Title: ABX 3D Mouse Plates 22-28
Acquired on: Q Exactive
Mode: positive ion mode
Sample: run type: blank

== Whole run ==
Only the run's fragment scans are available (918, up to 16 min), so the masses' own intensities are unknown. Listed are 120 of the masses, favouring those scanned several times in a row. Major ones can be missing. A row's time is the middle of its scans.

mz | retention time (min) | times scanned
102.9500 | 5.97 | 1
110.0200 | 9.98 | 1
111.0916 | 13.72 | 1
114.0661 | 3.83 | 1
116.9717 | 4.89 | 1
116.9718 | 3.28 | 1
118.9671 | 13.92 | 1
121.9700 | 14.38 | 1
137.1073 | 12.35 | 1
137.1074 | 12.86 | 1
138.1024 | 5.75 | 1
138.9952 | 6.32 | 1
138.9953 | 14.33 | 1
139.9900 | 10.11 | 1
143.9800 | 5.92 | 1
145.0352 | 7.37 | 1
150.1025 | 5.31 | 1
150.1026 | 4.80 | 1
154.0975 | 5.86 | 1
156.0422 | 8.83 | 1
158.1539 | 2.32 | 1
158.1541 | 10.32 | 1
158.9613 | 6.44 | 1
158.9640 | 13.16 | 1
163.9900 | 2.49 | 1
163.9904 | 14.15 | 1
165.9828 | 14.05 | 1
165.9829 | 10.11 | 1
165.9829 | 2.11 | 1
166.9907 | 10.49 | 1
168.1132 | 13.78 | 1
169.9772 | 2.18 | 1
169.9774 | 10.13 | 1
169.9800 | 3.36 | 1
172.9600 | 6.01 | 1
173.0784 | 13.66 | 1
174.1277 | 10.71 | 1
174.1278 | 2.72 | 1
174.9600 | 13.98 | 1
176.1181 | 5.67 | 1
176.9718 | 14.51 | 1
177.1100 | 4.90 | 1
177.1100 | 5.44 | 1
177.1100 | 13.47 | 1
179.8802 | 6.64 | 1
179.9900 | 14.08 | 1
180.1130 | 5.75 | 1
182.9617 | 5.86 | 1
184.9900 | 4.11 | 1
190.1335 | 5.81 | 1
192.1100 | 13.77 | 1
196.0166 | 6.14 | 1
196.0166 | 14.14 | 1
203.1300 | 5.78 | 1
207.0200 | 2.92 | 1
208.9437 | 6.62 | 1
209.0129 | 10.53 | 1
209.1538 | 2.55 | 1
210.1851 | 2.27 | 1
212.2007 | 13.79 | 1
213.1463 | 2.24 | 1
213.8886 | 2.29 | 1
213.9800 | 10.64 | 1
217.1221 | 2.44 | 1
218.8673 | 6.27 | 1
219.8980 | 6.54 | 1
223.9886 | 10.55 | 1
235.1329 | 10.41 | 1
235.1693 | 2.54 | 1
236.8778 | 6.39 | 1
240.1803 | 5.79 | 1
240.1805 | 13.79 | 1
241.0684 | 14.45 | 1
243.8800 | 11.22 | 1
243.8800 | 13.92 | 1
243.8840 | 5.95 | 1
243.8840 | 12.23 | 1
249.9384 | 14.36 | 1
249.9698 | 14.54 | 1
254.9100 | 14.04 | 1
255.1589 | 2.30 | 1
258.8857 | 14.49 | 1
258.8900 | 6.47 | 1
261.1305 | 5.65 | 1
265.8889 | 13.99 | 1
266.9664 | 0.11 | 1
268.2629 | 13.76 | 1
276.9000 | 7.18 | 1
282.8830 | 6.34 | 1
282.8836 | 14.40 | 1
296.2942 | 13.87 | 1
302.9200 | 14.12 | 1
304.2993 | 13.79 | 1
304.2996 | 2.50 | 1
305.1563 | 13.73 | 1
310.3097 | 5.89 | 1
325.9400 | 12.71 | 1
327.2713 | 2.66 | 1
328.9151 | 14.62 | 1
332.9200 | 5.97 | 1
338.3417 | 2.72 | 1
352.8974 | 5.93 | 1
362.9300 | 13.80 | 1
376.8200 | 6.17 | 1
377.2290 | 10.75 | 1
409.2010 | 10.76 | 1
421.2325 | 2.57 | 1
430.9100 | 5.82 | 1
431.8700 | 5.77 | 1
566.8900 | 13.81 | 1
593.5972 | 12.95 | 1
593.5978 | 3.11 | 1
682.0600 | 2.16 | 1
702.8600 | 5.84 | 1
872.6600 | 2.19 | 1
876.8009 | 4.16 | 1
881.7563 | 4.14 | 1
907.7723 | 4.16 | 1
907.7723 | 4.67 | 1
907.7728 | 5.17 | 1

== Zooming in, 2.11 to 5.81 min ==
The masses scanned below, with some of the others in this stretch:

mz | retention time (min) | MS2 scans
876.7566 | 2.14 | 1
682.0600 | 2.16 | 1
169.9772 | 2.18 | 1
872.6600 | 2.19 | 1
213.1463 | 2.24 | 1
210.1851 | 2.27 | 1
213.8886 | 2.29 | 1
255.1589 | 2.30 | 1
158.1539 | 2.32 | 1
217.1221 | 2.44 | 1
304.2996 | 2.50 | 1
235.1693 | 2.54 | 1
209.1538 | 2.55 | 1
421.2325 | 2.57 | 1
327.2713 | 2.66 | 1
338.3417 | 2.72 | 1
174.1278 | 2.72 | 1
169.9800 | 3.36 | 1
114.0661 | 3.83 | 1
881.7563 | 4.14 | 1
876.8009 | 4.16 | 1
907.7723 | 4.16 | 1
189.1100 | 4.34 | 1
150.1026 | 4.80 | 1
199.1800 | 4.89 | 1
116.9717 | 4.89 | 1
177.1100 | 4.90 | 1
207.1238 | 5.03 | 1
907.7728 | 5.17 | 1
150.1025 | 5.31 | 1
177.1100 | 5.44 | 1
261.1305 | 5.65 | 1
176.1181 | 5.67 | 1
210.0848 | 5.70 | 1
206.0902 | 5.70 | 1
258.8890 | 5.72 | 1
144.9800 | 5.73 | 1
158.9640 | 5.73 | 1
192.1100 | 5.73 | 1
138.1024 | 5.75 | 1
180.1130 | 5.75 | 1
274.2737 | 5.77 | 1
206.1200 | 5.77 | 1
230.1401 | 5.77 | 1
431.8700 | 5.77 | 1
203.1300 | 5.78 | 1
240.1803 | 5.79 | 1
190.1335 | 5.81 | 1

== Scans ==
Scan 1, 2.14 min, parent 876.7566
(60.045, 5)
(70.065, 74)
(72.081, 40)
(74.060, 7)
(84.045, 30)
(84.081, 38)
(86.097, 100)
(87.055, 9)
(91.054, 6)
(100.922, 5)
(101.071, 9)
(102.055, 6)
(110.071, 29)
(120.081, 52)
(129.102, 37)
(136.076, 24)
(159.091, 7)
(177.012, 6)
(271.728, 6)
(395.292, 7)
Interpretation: Formula: undetermined. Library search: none.

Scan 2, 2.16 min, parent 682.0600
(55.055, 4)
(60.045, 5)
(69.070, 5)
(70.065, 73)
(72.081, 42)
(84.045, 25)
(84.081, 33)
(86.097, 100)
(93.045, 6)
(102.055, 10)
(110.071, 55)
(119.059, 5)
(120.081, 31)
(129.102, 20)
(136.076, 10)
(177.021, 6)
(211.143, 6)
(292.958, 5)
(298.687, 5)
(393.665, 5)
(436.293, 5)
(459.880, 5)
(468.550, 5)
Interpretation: Formula: undetermined. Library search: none.

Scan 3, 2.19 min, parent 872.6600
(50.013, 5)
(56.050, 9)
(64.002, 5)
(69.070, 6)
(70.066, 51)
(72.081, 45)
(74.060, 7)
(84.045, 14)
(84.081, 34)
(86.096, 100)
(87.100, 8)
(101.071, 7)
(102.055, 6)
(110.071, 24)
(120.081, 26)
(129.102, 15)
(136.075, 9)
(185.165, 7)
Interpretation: Formula: undetermined. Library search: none.

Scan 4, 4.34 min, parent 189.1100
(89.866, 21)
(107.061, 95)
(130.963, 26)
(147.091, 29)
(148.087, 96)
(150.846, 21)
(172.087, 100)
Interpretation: Formula: undetermined. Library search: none.

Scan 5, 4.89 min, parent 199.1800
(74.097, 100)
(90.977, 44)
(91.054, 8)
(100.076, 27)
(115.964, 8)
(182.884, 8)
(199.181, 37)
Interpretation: Best ion formula, uncertain: C11H23N2O+. (p = 0.61).
Fragment ions:
- 74.097 C4H12N+
- 91.054 C7H7+
- 100.076 C5H10NO+
- 199.181 precursor
Structure candidates for C11H22N2O [M+H]+, most likely first:
- 3-cyclohexyl-1,1-diethylurea, CCN(CC)C(=O)NC1CCCCC1 (29%)
- other (71%)

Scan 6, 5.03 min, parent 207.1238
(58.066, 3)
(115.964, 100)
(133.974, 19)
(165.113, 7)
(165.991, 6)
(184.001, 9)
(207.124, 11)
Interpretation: Best ion formula, uncertain: C10H15N4O+. Another ion of the same compound would help confirm this. Much of the strong signal is not assigned to this ion.

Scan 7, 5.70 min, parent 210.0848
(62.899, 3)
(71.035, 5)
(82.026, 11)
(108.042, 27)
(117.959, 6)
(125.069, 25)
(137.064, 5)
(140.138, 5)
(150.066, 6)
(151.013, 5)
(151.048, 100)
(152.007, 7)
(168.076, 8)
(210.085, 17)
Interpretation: Best ion formula, uncertain: C7H13N3NaO3+. (p = 0.77).
Fragment ions:
- 82.026 C2H5NNaO+
- 108.042 C4H7NNaO+
- 125.069 C4H10N2NaO+
- 150.066 C7H8N3O+
- 151.048 C5H8N2NaO2+
- 152.007 C3H3N3NaO3+
- 168.076 C7H10N3O2+
- 210.085 precursor
Structure candidates for C7H13N3O3 [M+Na]+, most likely first:
- CC(=O)NC(=O)NC(C)NC(C)=O (in silico) (17%)
- other (83%)

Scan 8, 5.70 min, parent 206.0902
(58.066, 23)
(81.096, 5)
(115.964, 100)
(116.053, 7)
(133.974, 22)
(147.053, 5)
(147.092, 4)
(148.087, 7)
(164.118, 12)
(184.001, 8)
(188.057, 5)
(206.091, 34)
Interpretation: Best ion formula, uncertain: C8H13N3NaO2+. Another ion of the same compound would help confirm this. Much of the strong signal is not assigned to this ion.

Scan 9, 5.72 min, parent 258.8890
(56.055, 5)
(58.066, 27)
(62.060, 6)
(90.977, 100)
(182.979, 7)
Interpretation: Formula: undetermined. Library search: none.

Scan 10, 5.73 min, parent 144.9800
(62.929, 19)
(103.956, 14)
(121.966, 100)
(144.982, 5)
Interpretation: Likely inorganic or metal-containing ion. This scan alone may not settle the call. (p = 0.76)

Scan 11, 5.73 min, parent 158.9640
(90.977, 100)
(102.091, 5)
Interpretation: Likely salt cluster ion. (p = 0.80)

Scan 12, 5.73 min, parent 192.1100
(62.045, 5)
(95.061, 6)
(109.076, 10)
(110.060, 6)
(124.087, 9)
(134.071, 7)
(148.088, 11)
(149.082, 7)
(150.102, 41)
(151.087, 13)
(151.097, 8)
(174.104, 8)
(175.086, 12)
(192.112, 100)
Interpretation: Tentative formulas, best first: C8H15N3NaO+, score 0.19. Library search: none.

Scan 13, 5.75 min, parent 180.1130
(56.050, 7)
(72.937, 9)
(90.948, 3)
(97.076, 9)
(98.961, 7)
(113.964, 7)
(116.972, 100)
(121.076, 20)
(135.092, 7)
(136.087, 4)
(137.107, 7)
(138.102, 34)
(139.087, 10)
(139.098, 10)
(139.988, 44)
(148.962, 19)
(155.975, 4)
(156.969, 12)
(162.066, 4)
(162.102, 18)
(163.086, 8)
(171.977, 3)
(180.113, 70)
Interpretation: Best ion formula, uncertain: C9H14N3O+. This scan alone may not settle the call.

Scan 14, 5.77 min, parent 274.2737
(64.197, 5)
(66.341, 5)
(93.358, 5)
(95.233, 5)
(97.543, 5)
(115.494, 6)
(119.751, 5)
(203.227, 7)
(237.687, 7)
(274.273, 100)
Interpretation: Composition C16H36NO2+; not identified further. This scan alone may not settle the call.

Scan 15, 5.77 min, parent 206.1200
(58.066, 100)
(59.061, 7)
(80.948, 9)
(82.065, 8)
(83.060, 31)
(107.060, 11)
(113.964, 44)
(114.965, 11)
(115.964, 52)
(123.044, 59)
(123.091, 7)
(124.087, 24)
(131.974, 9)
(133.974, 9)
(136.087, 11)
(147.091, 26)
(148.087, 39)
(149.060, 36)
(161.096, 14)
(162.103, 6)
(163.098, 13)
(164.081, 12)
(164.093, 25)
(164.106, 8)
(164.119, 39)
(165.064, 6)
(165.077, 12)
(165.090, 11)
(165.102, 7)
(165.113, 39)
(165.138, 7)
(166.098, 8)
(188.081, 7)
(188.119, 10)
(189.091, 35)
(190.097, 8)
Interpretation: Formula: undetermined. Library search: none.

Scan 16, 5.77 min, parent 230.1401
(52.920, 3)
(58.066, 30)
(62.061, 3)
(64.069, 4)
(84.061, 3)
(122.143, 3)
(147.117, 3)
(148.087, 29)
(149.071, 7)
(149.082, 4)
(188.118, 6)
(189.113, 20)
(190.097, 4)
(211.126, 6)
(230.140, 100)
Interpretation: Best ion formula, uncertain: C12H16N5+. (p = 0.56).
Fragment ions:
- 58.066 C3H8N+
- 148.087 C8H10N3+
- 149.082 C7H9N4+
- 188.118 C11H14N3+
- 189.113 C10H13N4+
- 230.140 precursor

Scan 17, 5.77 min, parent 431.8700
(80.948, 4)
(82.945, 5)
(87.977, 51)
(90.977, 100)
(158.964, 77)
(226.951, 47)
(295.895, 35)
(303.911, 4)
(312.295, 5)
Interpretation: Likely inorganic or metal-containing ion. (p = 0.80)

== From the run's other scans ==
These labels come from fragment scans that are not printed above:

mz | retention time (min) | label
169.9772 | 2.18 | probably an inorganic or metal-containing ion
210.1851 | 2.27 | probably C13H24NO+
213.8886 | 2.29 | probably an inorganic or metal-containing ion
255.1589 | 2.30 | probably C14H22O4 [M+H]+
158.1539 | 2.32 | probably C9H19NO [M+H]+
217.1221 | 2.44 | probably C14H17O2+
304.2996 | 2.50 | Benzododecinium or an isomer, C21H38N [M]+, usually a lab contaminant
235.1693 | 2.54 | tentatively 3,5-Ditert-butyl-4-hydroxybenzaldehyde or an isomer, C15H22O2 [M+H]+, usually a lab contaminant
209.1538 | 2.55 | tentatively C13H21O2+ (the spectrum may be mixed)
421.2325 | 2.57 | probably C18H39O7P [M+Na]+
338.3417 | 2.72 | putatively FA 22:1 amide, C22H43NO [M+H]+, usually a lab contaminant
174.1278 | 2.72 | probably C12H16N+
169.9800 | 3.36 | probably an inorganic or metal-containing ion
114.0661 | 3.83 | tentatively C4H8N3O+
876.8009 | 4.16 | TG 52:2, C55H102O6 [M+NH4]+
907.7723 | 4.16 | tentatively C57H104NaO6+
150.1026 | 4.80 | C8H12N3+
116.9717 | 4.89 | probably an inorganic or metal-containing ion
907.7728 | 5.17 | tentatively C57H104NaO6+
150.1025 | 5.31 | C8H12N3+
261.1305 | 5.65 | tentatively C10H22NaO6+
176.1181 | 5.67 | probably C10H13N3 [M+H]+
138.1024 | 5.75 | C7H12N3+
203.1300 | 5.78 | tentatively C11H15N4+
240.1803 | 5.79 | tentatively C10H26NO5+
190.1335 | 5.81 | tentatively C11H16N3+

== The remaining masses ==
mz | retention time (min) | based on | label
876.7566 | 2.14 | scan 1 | unknown
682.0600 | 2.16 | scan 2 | unknown
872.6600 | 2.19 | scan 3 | unknown
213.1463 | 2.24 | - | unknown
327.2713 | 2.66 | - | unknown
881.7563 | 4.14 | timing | probably [M+Na]+ of the molecule that gives 876.8009 (TG 52:2)
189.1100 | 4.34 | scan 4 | unknown
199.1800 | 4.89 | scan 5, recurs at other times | tentatively C11H23N2O+ (perhaps background, or a peak's tail)
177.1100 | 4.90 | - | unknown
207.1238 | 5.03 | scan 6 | tentatively C10H15N4O+ (the spectrum may be mixed)
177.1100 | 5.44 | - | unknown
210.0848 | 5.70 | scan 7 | tentatively C7H13N3NaO3+
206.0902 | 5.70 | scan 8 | tentatively C8H13N3NaO2+ (the spectrum may be mixed)
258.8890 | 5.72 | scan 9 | unknown
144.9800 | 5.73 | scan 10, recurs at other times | probably an inorganic or metal-containing ion (perhaps background, or a peak's tail)
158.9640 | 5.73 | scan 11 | probably a salt cluster ion
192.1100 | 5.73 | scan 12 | unknown
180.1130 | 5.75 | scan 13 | tentatively C9H14N3O+
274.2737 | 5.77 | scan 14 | probably C16H36NO2+
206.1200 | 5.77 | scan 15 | unknown
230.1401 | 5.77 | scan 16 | tentatively C12H16N5+
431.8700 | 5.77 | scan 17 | probably an inorganic or metal-containing ion

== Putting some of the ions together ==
- At 4.16 min, 2 masses probably come from one molecule, TG 52:2 (C55H102O6): 876.8009 [M+NH4]+ and 881.7563 [M+Na]+.